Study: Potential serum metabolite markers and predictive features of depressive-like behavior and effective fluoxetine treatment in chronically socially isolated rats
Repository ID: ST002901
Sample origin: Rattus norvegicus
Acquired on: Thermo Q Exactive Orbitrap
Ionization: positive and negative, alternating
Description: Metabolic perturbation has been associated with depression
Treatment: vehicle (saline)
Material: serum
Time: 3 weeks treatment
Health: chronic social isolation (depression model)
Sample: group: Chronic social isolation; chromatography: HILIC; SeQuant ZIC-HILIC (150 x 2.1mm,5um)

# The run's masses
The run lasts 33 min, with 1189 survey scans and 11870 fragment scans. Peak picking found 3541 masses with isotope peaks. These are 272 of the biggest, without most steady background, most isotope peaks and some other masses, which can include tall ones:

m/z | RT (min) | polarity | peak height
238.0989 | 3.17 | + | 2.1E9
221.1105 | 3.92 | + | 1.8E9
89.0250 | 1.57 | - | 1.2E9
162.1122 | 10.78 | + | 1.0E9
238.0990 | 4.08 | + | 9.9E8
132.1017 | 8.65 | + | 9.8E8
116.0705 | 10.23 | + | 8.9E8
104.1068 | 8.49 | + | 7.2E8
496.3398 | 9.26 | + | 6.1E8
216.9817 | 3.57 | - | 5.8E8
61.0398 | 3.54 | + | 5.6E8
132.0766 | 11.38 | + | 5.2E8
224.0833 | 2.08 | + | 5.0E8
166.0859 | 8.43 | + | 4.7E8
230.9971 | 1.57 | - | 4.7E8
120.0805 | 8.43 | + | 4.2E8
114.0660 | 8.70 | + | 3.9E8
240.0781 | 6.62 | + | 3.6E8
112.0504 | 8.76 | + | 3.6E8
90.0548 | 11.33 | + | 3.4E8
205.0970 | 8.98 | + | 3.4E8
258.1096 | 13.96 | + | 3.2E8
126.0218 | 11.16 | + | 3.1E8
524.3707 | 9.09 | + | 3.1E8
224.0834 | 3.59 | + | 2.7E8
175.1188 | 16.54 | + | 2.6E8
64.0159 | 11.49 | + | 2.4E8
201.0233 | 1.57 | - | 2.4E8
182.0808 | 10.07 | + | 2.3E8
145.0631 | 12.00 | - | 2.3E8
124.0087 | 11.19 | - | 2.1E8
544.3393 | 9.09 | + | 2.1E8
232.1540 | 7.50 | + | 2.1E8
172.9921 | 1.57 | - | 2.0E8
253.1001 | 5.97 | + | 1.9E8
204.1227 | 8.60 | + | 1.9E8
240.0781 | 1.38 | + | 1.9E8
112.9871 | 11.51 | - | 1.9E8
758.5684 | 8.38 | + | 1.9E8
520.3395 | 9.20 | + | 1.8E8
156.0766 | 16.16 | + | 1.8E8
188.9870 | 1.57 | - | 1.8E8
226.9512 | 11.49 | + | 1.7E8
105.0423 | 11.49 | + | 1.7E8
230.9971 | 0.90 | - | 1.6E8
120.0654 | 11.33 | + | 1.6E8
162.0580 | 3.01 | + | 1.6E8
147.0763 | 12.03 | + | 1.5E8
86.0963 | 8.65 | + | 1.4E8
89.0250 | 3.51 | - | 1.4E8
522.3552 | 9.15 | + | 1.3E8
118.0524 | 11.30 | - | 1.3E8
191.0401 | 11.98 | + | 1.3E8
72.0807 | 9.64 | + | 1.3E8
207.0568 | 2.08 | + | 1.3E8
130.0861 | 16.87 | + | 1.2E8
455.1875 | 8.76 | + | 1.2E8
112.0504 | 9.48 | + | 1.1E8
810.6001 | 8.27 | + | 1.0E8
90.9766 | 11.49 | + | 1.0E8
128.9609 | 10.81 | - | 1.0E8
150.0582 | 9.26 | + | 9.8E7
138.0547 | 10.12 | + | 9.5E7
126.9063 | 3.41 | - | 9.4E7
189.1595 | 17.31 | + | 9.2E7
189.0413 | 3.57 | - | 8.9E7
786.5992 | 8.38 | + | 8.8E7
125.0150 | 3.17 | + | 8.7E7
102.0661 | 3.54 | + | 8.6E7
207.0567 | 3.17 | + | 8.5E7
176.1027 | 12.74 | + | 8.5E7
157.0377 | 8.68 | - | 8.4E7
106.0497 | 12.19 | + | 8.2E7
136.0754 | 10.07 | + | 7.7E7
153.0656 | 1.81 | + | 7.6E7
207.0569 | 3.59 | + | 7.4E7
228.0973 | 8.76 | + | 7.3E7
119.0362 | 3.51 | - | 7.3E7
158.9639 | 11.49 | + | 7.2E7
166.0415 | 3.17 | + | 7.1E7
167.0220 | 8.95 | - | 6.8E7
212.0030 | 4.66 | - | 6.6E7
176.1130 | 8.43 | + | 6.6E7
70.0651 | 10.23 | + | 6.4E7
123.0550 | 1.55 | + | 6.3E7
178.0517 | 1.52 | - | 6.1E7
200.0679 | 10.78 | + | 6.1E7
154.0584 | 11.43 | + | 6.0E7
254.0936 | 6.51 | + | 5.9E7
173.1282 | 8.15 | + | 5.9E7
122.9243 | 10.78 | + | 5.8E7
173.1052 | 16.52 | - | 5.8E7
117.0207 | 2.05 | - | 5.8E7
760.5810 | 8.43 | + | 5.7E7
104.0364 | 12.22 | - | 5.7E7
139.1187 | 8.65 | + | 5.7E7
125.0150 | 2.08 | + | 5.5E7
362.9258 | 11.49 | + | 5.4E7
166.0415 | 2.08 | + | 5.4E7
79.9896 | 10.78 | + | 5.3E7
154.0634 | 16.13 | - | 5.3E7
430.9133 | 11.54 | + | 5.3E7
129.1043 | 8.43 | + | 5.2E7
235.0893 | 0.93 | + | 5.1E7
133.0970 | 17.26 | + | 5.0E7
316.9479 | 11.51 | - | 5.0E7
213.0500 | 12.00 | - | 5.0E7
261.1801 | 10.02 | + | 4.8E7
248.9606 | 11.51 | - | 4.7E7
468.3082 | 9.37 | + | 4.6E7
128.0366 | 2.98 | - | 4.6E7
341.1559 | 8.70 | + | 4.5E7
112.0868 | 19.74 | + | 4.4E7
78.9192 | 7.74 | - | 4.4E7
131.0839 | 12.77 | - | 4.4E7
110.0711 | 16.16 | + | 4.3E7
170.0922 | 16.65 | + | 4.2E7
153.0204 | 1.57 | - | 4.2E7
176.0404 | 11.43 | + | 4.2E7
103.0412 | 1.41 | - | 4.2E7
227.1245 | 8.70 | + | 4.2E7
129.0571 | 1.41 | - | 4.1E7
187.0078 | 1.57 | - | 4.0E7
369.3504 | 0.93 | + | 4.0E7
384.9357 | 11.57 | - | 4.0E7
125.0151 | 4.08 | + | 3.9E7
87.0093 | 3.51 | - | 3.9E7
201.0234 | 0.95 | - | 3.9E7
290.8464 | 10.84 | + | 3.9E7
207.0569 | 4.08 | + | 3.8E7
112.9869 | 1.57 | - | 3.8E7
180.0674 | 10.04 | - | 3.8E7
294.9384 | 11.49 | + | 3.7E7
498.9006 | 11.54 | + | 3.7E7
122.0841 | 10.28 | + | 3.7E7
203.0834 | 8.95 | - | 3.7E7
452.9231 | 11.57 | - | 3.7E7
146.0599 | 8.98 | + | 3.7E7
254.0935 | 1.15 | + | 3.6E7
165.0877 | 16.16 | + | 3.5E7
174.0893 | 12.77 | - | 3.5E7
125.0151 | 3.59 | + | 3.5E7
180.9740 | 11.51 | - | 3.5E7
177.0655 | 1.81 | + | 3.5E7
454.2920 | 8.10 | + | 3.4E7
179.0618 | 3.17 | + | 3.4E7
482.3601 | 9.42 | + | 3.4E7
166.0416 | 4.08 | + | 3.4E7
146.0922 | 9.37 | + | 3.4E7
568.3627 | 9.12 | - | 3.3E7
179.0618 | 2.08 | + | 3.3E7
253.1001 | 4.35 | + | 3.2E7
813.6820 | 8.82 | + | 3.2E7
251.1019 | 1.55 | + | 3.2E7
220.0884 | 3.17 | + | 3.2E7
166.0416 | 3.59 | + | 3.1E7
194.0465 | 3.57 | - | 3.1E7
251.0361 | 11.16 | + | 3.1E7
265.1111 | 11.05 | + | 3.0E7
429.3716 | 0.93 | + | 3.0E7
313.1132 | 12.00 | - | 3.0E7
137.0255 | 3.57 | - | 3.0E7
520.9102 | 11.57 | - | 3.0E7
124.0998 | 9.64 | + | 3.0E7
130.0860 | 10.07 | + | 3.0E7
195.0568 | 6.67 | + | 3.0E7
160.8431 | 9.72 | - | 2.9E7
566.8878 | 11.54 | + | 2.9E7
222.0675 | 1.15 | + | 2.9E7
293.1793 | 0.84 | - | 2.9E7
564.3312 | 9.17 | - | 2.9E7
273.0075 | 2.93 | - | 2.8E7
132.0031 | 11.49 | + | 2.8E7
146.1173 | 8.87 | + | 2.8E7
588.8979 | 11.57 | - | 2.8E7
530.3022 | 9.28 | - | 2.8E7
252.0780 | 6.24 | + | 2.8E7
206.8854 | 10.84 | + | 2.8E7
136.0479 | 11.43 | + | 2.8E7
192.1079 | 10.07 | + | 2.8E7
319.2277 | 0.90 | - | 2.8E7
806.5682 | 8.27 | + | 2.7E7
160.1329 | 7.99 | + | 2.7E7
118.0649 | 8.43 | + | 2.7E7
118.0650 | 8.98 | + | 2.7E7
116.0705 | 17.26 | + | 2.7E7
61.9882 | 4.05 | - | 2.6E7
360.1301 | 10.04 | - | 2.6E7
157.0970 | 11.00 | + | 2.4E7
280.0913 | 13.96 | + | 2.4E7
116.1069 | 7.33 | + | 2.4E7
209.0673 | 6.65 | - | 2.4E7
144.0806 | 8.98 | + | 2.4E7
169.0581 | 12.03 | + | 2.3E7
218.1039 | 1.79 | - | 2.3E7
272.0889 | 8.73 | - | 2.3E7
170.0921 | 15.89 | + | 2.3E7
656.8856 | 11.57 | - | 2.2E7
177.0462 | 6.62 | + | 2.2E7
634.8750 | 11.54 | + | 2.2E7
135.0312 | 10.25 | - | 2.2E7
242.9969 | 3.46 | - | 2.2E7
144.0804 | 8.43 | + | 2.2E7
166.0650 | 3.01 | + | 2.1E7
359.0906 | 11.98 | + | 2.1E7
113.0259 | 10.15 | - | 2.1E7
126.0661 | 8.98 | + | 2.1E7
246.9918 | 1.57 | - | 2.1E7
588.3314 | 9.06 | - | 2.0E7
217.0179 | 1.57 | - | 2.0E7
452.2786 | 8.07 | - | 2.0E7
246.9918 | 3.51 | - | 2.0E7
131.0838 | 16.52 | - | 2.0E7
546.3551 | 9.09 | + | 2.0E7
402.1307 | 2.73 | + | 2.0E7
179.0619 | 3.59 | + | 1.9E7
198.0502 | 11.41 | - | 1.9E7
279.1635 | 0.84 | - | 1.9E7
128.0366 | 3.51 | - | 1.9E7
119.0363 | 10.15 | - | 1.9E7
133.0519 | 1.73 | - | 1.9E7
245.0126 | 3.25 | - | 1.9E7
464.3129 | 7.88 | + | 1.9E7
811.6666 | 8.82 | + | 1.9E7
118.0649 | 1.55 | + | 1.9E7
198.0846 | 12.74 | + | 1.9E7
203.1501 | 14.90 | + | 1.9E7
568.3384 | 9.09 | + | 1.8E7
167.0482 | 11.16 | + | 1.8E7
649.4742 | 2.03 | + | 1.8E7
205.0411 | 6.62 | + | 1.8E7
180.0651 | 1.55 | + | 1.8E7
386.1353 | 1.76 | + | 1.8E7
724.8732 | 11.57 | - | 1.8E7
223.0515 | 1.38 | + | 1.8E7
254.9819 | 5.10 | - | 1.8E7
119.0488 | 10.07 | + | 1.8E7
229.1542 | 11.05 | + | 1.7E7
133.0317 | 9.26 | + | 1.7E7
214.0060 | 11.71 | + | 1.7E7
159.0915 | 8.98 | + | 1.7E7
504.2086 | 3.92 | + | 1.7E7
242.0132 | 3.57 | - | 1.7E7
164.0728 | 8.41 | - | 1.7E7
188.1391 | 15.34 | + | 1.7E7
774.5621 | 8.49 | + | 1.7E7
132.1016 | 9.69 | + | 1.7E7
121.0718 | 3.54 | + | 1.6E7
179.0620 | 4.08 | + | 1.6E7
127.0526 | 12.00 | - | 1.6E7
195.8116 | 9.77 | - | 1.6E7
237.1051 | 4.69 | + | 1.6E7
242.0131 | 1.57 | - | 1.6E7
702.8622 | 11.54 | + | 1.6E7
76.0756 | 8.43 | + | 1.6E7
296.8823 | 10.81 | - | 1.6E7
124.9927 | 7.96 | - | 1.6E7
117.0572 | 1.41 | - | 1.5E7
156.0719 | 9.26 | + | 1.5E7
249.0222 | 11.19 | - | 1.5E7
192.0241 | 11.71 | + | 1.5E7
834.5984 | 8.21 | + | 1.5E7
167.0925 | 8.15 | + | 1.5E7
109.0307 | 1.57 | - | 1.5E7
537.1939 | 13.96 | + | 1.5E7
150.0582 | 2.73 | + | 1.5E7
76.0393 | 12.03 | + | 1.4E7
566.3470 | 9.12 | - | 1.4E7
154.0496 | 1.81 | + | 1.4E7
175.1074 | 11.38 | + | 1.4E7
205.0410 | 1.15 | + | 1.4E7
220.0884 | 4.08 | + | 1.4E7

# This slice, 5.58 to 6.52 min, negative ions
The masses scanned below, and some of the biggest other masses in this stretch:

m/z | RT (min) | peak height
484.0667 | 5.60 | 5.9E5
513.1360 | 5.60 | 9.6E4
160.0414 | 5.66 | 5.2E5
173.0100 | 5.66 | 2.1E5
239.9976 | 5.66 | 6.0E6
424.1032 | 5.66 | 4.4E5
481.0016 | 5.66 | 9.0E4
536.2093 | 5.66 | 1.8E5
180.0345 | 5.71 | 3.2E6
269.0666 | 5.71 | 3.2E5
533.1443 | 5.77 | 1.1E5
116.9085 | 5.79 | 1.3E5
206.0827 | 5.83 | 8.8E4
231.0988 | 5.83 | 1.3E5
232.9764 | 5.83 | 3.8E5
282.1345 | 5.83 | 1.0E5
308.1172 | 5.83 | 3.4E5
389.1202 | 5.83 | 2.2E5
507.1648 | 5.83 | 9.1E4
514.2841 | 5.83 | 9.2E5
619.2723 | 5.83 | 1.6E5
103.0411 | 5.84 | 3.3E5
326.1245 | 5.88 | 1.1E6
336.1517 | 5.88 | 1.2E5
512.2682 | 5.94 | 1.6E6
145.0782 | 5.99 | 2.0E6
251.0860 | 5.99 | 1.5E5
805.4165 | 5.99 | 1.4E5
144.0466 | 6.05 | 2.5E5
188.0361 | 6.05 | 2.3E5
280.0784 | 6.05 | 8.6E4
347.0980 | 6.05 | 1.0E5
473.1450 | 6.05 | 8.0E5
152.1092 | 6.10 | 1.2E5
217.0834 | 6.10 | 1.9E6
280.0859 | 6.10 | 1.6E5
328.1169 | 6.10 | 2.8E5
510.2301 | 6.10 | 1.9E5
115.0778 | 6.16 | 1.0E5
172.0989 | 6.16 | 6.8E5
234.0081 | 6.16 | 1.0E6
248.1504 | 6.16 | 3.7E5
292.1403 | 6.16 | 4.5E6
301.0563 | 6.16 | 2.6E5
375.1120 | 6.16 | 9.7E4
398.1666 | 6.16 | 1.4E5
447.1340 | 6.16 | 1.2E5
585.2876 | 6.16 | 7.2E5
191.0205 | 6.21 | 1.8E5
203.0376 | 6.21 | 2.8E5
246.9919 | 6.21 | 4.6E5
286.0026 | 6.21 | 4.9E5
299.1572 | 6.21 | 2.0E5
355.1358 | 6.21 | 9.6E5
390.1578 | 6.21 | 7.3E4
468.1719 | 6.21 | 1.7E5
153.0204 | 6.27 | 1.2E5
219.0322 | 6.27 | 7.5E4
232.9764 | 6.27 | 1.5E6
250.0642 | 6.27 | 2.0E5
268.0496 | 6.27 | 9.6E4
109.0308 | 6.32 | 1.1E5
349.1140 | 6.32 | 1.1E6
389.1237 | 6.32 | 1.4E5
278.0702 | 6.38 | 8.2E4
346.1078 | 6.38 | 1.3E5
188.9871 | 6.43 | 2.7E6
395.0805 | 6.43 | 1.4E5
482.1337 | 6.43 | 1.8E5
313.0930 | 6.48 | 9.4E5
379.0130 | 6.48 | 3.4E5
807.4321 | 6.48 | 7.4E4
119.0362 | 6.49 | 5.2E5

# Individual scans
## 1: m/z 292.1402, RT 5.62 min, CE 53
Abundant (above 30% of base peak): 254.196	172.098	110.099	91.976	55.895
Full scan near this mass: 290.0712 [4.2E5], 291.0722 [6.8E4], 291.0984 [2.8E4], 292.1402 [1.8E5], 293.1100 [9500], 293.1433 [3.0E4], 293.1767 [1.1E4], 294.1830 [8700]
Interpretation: Tentative composition C12H22NO7-. A better scan would help confirm this. Estimated probability 0.82.
Annotated peaks:
  110.099 C7H12N- (loss of C5H10O7)
  172.098 C8H14NO3- (loss of C4H8O4)

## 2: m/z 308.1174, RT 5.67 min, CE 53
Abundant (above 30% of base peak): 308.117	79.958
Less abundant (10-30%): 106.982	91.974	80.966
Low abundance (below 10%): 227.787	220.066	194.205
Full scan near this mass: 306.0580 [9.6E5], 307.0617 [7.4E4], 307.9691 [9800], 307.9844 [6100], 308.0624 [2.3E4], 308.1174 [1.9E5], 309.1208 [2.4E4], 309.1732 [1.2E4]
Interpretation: Tentative composition C12H22NO6S-. Estimated probability 0.60.
Annotated peaks:
  80.966 HO3S-
  220.066 C8H14NO4S- (loss of C4H8O2)
  308.117 C12H22NO6S- (precursor)

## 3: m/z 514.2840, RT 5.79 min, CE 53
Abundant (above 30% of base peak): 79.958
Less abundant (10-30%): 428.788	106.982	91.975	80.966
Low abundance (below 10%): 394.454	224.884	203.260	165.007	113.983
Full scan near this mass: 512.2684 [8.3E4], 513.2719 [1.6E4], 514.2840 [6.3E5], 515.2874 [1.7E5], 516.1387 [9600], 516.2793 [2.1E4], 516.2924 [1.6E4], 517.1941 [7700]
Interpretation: Tentative composition C26H44NO7S-. Estimated probability 0.51.
Annotated peaks:
  80.966 HO3S-
  106.982 C2H3O3S-
Ranked candidates for C26H45NO7S [M-H]-:
  CC(CCC(=O)NCCS(=O)(=O)O)C1CCC2C3CC(O)C4CC(O)CCC4(C)C3CC(O)C12C: 13%
  Taurocholic acid, CC(CCC(=O)NCCS(=O)(=O)O)C1CCC2C3C(O)CC4CC(O)CCC4(C)C3CC(O)C12C: 8%
  CC(CCC(=O)NCCS(=O)(=O)O)C1CCC2C3(O)CCC4CC(O)CCC4(C)C3CC(O)C12C: 8%
  taurohyocholic acid, CC(CCC(=O)NCCS(=O)(=O)O)C1CCC2C3C(O)C(O)C4CC(O)CCC4(C)C3CCC12C: 3%
  none of these: 68%

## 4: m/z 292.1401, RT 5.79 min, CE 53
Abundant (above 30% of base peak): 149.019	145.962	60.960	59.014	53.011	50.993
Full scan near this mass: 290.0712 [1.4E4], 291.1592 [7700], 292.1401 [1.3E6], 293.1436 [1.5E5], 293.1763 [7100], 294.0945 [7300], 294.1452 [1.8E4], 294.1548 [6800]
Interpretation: Tentative composition C12H22NO7-. A better scan would help confirm this. Some main peaks are unassigned, so the spectrum may be mixed.

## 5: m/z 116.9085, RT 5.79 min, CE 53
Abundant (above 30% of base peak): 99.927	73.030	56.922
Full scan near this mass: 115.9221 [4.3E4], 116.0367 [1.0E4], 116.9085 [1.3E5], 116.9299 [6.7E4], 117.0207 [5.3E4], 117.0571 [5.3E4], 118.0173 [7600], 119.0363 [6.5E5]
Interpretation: Likely inorganic or metal-containing ion. A better scan would help confirm this. Estimated probability 0.78. The spectrum may be mixed.

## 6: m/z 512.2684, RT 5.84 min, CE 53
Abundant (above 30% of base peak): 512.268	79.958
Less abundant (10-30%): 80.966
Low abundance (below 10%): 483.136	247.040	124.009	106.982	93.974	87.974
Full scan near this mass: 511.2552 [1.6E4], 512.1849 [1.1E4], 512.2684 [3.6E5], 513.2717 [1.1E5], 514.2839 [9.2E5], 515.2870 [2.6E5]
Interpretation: Ion C26H42NO7S-, likely [M-H]- of C26H43NO7S; structure open. Estimated probability 0.99.
Annotated peaks:
  80.966 HO3S-
  512.268 C26H42NO7S- (precursor)
Ranked candidates for C26H43NO7S [M-H]-:
  CC(C=CC(=O)NCCS(=O)(=O)O)C1CCC2C3C(O)C(O)C4CC(O)CCC4(C)C3CCC12C: 9%
  CC(CCC(=O)NCCS(=O)(=O)O)C1CCC2C3C(O)C=C4CC(O)CCC4(C)C3CC(O)C12C (in silico): 4%
  none of these: 87%

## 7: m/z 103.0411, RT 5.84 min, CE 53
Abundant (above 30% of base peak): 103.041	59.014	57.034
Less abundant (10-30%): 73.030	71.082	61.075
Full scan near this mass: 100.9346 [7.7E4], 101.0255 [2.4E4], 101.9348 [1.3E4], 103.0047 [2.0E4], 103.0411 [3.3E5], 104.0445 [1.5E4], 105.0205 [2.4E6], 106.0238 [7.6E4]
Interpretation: No annotation.

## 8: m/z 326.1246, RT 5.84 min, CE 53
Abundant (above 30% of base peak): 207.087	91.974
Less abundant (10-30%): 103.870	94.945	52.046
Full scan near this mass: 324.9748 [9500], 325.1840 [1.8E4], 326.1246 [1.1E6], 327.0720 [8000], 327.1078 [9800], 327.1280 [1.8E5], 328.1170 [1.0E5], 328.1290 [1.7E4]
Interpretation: Tentative composition C15H20NO7-. A better scan would help confirm this.

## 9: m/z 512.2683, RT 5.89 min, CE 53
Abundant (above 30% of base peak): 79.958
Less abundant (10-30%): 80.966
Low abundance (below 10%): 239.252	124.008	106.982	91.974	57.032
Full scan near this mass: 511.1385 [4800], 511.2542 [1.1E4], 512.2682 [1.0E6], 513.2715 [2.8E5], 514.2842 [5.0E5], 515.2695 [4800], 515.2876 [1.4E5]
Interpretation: Ion C26H42NO7S-, likely [M-H]- of C26H43NO7S; structure open. Estimated probability 0.99. Likely class: Steroids and steroid derivatives.
Annotated peaks:
  80.966 HO3S-
  124.008 C2H6NO3S-
Ranked candidates for C26H43NO7S [M-H]-:
  CC(C=CC(=O)NCCS(=O)(=O)O)C1CCC2C3C(O)C(O)C4CC(O)CCC4(C)C3CCC12C: 9%
  CC(CCC(=O)NCCS(=O)(=O)O)C1CCC2C3C(O)C=C4CC(O)CCC4(C)C3CC(O)C12C (in silico): 4%
  none of these: 87%

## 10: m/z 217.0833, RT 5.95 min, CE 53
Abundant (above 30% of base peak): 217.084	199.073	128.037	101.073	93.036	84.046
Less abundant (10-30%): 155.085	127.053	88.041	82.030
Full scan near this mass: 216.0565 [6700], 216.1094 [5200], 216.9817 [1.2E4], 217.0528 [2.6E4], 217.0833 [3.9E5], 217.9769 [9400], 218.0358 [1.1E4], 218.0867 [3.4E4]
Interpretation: Tentative composition C8H13N2O5-. Estimated probability 0.60. Likely class: Carboxylic acids and derivatives.
Annotated peaks:
  82.030 C4H4NO- (loss of C4H9NO4)
  84.046 C4H6NO- (loss of C4H7NO4)
  88.041 C3H6NO2- (loss of C5H7NO3)
  93.036 C6H5O- (loss of C2H8N2O4)
  101.073 C4H9N2O- (loss of C4H4O4)
  128.037 C5H6NO3- (loss of C3H7NO2)
  199.073 C8H11N2O4- (loss of H2O)
  217.084 C8H13N2O5- (precursor)
Ranked candidates for C8H14N2O5 [M-H]-:
  N-lactoylglutamine, CC(O)C(=O)NC(CCC(N)=O)C(=O)O: 7%
  Alanine glutamate, CC(N)C(=O)NC(CCC(=O)O)C(=O)O: 5%
  none of these: 88%

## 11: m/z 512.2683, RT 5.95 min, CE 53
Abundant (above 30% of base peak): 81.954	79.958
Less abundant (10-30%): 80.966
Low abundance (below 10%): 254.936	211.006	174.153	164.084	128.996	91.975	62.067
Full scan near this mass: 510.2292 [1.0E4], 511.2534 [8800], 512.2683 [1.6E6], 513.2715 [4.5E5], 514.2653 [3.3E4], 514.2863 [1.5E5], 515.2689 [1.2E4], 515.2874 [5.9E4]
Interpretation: Ion C26H42NO7S-, likely [M-H]- of C26H43NO7S; structure open. Estimated probability 0.87. Likely class: Steroids and steroid derivatives.
Annotated peaks:
  80.966 HO3S-
Ranked candidates for C26H43NO7S [M-H]-:
  CC(C=CC(=O)NCCS(=O)(=O)O)C1CCC2C3C(O)C(O)C4CC(O)CCC4(C)C3CCC12C: 15%
  CC(CCC(=O)NCCS(=O)(=O)O)C1CCC2C3C(O)C=C4CC(O)CCC4(C)C3CC(O)C12C (in silico): 3%
  none of these: 82%

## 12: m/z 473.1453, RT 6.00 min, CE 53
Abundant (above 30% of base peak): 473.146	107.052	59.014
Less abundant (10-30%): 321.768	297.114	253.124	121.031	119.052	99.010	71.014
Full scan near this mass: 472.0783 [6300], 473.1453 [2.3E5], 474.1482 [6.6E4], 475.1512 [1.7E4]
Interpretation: Ion C24H25O10-, likely [M-H]- of C24H26O10; structure open. Estimated probability 0.81.
Annotated peaks:
  59.014 C2H3O2-
  71.014 C3H3O2-
  99.010 C4H3O3-
  107.052 C7H7O-
  253.124 C17H17O2-
  297.114 C18H17O4- (loss of C6H8O6)
  473.146 C24H25O10- (precursor)
Ranked candidates for C24H26O10 [M-H]-:
  Enterolactone 3''-glucuronide, O=C1OCC(Cc2cccc(OC3OC(C(=O)O)C(O)C(O)C3O)c2)C1Cc1cccc(O)c1: 46%
  Enterolactone 3'-glucuronide, O=C1OCC(Cc2cccc(O)c2)C1Cc1cccc(OC2OC(C(=O)O)C(O)C(O)C2O)c1: 21%
  none of these: 33%

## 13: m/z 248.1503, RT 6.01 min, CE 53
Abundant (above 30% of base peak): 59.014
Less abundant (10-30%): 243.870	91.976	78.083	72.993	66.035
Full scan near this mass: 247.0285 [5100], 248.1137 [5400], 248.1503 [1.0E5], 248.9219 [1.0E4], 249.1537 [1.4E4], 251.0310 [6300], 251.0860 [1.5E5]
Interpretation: Ranked ion formulas (unconfirmed): C11H22NO5- 0.68. If right, neutral C11H23NO5, [M-H]-. Under C11H22NO5-: assigned ions: 72.993 C2HO3-, 66.035 C4H4N-, 59.014 C2H3O2-.

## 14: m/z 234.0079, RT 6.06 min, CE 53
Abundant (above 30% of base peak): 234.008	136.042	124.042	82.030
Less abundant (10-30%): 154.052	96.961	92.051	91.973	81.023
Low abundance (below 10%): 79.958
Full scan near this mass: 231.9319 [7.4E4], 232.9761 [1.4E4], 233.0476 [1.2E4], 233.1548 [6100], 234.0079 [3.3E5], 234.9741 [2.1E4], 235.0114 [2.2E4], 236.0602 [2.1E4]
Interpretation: Tentative composition C7H8NO6S-. Estimated probability 0.77.
Annotated peaks:
  81.023 C4H3NO-•
  82.030 C4H4NO- (loss of C3H4O5S)
  92.051 C6H6N- (loss of CH2O6S)
  96.961 HO4S- (loss of C7H7NO2)
  124.042 C6H6NO2- (loss of CH2O4S)
  136.042 C7H6NO2- (loss of H2O4S)
  154.052 C7H8NO3- (loss of SO3)
  234.008 C7H8NO6S- (precursor)

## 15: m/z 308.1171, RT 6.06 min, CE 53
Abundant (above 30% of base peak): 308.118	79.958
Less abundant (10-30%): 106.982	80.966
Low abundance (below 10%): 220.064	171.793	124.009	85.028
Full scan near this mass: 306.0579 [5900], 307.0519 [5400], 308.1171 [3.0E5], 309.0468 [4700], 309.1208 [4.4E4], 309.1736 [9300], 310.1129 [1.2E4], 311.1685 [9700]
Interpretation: Tentative composition C12H22NO6S-. Estimated probability 0.60.
Annotated peaks:
  80.966 HO3S-
  106.982 C2H3O3S-
  124.009 C2H6NO3S- (loss of C10H16O3)
  308.118 C12H22NO6S- (precursor)

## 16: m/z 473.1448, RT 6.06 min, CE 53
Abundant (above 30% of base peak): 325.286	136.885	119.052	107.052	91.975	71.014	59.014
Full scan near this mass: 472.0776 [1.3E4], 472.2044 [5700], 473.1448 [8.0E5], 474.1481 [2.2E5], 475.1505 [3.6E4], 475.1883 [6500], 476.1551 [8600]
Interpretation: Tentative composition C24H25O10-. A better scan would help confirm this. Some main peaks are unassigned, so the spectrum may be mixed.

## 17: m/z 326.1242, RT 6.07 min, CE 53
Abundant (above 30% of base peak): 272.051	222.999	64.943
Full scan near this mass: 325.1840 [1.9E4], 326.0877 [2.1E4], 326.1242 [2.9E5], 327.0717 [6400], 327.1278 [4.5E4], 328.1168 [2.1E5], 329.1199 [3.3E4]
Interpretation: Tentative composition C15H20NO7-. A better scan would help confirm this. Some main peaks are unassigned, so the spectrum may be mixed.

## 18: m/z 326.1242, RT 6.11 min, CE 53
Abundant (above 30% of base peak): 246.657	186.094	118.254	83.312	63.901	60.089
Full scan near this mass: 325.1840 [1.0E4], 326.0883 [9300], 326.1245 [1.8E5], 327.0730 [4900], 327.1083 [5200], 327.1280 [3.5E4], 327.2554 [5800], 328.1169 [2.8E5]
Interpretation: Tentative composition C15H20NO7-. Some main peaks are unassigned, so the spectrum may be mixed.

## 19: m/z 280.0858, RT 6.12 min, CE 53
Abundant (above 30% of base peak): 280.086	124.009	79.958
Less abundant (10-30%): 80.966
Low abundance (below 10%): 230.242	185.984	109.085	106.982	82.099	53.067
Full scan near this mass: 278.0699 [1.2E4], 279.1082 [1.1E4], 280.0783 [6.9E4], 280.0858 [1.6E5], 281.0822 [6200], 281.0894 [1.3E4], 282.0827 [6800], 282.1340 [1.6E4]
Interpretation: Reads as calcium adduct ion (CaC12H18NO4-). Estimated probability 0.57.

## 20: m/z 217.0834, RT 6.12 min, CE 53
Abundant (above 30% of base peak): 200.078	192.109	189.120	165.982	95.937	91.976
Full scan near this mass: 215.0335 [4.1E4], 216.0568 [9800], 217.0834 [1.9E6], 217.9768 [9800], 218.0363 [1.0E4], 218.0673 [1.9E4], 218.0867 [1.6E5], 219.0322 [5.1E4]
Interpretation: Tentative composition C8H13N2O5-. A better scan would help confirm this. Some main peaks are unassigned, so the spectrum may be mixed.

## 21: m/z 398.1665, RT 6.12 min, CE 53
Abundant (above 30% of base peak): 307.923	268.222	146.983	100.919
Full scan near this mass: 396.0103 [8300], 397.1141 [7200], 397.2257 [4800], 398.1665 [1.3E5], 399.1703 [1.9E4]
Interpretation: Tentative composition C15H28NO11-. Some main peaks are unassigned, so the spectrum may be mixed.

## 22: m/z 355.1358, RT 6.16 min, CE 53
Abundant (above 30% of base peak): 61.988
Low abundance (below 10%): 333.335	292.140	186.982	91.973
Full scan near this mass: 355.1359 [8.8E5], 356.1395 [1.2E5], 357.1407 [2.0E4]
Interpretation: This mass peaks at the same time as that of scan 1, and together they fit one molecule, C12H23NO7, as [M-H]- there and [M+NO3]- here. Going by this scan only: Ranked ion formulas (unconfirmed): C13H27N2O5S2- 0.25; C12H23N2O10- 0.11.

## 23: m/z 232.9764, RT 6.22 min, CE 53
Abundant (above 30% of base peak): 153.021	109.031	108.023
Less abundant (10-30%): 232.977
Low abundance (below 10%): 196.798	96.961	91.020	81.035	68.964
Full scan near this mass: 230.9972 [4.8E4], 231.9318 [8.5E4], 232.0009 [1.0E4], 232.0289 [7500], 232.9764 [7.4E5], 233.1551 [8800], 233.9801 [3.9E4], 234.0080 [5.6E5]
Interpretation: Composition C7H5O7S-; not identified further.

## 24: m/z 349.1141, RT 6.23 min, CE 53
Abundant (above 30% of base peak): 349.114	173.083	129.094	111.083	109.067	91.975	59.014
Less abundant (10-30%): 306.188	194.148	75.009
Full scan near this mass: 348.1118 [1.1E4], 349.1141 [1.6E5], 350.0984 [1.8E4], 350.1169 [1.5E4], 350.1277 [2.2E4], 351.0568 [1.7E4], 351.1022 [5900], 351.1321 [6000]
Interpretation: Tentative composition C14H21O10-. A better scan would help confirm this.

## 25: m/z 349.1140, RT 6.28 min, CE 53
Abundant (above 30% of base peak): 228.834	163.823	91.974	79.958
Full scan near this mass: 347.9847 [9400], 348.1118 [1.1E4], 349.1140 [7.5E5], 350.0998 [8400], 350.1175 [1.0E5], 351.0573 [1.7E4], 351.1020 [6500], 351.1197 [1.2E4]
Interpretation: Tentative composition C14H21O10-. A better scan would help confirm this. Some main peaks are unassigned, so the spectrum may be mixed.

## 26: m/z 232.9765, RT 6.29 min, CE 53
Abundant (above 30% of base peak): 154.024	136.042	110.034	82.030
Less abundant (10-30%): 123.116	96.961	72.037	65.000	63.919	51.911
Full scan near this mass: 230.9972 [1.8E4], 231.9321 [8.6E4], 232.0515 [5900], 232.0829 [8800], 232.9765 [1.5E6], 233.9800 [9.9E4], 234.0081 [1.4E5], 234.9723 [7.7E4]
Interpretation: Composition C7H5O7S-; not identified further. A better scan would help confirm this. Some main peaks are unassigned, so the spectrum may be mixed.

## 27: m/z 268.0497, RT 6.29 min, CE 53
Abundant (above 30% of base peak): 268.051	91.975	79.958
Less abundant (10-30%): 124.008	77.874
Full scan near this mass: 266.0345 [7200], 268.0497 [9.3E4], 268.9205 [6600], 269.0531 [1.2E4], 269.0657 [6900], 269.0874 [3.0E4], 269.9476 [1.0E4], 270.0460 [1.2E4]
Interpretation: Likely inorganic or metal-containing ion. Estimated probability 0.80.

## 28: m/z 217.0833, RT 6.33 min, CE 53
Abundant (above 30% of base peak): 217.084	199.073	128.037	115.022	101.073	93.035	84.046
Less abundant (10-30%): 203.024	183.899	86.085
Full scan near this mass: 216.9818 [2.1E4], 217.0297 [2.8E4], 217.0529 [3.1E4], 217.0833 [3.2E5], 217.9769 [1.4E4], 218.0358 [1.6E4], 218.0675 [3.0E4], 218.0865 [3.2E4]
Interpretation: Tentatively N-lactoylglutamine, CC(O)C(=O)NC(CCC(N)=O)C(=O)O (C8H14N2O5, [M-H]-). Estimated probability 0.60. Likely class: Carboxylic acids and derivatives. A better scan would help confirm this.
Annotated peaks:
  84.046 C4H6NO- (loss of C4H7NO4)
  93.035 C6H5O- (loss of C2H8N2O4)
  101.073 C4H9N2O- (loss of C4H4O4)
  128.037 C5H6NO3- (loss of C3H7NO2)
  199.073 C8H11N2O4- (loss of H2O)
  217.084 C8H13N2O5- (precursor)
Ranked candidates for C8H14N2O5 [M-H]-:
  N-lactoylglutamine, CC(O)C(=O)NC(CCC(N)=O)C(=O)O: 60%
  none of these: 40%

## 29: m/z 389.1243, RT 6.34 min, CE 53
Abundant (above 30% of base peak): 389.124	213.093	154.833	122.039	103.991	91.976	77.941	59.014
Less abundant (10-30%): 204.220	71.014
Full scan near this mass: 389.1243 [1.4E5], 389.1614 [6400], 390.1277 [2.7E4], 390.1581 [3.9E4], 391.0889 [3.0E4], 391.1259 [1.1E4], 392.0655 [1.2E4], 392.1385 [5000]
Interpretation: Tentative composition C20H21O8-. A better scan would help confirm this. Estimated probability 0.69.
Annotated peaks:
  59.014 C2H3O2-
  71.014 C3H3O2-
  213.093 C14H13O2- (loss of C6H8O6)
  389.124 C20H21O8- (precursor)

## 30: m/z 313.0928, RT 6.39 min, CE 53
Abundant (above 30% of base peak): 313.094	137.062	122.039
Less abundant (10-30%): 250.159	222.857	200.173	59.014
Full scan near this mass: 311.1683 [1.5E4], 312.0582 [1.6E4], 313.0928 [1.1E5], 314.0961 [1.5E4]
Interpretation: Ion C14H17O8-, likely [M-H]- of C14H18O8; structure open. A better scan would help confirm this. Estimated probability 0.81.
Annotated peaks:
  59.014 C2H3O2-
  137.062 C8H9O2- (loss of C6H8O6)
  313.094 C14H17O8- (precursor)

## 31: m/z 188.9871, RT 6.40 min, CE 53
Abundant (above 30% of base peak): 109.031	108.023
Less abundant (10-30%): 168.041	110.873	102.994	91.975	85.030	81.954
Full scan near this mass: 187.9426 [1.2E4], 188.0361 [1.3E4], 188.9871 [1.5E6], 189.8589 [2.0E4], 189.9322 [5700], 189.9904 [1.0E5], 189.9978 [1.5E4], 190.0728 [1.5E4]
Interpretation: Neutral losses: SO3 to 109.031.

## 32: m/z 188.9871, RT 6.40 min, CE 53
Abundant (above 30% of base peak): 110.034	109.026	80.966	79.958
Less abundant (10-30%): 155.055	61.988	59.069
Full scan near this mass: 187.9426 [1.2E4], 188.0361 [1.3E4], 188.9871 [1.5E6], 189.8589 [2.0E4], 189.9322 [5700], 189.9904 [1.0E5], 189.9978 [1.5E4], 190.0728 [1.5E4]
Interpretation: Tentative composition C6H5O5S-. Some main peaks are unassigned, so the spectrum may be mixed.

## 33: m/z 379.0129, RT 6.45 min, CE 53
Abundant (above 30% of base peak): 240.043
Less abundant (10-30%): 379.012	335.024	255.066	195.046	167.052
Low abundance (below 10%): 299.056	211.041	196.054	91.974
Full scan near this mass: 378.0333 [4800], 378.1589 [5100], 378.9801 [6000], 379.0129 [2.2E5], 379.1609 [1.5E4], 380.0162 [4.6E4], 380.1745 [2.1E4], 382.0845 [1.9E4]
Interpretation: Ion C16H11O9S-, likely [M-H]- of C16H12O9S; structure open. Estimated probability 0.77.
Annotated peaks:
  167.052 C12H7O-
  195.046 C13H7O2- (loss of C3H4O7S)
  211.041 C13H7O3- (loss of C3H4O6S)
  240.043 C14H8O4-•
  255.066 C15H11O4- (loss of CO5S)
  335.024 C15H11O7S- (loss of CO2)
  379.012 C16H11O9S- (precursor)

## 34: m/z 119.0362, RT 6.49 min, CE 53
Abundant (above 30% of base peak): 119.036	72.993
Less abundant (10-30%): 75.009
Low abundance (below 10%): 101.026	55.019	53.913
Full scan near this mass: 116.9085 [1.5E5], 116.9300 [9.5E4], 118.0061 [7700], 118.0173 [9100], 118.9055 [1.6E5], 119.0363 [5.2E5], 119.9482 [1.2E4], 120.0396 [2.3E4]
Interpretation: Neutral losses: H2O to 101.026.

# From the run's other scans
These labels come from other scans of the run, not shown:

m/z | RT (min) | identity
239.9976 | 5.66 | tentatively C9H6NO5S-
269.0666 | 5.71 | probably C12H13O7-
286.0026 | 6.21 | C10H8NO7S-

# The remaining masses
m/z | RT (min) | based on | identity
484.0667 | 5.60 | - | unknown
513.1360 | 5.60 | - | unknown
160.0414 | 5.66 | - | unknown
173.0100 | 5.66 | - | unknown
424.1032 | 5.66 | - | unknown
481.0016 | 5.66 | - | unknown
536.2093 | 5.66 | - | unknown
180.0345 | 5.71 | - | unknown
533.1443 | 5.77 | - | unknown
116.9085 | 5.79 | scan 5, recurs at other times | probably an inorganic or metal-containing ion (perhaps background, or a peak's tail)
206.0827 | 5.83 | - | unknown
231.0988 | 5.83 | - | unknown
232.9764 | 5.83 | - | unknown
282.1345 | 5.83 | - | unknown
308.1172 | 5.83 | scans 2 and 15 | tentatively C12H22NO6S-
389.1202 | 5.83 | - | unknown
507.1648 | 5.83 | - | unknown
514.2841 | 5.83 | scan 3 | tentatively C26H44NO7S-
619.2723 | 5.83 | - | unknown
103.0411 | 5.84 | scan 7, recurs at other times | unknown (perhaps background, or a peak's tail)
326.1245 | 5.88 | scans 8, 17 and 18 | tentatively C15H20NO7-
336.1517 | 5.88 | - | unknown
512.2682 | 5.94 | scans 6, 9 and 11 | probably C26H43NO7S [M-H]-
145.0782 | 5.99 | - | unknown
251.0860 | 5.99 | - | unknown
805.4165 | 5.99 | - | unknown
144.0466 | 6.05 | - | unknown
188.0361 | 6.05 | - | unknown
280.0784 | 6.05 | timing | probably [M+NO3]- of the molecule that gives 217.0834 (tentatively N-lactoylglutamine)
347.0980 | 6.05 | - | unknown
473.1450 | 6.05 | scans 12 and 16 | probably C24H26O10 [M-H]-
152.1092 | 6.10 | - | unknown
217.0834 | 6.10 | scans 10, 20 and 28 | tentatively N-lactoylglutamine, C8H14N2O5 [M-H]-
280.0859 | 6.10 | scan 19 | probably a calcium adduct ion
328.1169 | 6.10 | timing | probably [M+Cl]- of the molecule that gives 292.1403 (tentatively C12H23NO7)
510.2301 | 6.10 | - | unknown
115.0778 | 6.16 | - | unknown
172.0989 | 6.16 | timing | probably an in-source fragment of the molecule that gives 292.1403 (tentatively C12H23NO7)
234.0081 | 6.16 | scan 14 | tentatively C7H8NO6S-
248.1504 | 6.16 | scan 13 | unknown
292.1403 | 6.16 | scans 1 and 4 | tentatively C12H22NO7-, which with 328.1169, 355.1358, 585.2876 and 172.0989 fits [M-H]- of C12H23NO7
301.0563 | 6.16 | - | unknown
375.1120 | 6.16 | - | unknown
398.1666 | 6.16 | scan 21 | tentatively C15H28NO11- (the spectrum may be mixed)
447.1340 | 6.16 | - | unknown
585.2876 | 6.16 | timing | probably [2M-H]- of the molecule that gives 292.1403 (tentatively C12H23NO7)
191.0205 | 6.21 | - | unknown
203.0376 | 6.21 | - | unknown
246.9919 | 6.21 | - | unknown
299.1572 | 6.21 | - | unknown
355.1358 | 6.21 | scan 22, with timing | probably [M+NO3]- of the molecule that gives 292.1403 (tentatively C12H23NO7)
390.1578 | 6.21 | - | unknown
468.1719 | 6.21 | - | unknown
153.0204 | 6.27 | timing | probably an in-source fragment of the molecule that gives 232.9764 (C7H5O7S-)
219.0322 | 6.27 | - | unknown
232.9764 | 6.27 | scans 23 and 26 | probably C7H5O7S-
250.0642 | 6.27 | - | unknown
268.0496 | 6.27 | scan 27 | probably an inorganic or metal-containing ion
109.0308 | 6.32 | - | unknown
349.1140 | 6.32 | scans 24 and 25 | tentatively C14H21O10-
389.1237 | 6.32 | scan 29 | tentatively C20H21O8-
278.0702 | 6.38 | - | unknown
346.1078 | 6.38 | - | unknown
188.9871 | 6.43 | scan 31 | unknown
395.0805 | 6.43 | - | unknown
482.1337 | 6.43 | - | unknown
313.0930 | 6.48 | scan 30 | probably C14H18O8 [M-H]-
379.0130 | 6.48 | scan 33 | probably C16H12O9S [M-H]-
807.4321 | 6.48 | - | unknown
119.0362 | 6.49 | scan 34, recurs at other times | unknown (perhaps background, or a peak's tail)

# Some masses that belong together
- At 6.10 min, 2 masses probably come from one molecule, tentatively N-lactoylglutamine (C8H14N2O5): 217.0834 [M-H]- and 280.0784 [M+NO3]-.
- At 6.16 min, 5 masses probably come from one molecule, C12H23NO7: 292.1403 [M-H]-, 328.1169 [M+Cl]-, 355.1358 [M+NO3]-, 585.2876 [2M-H]- and 172.0989 fragment.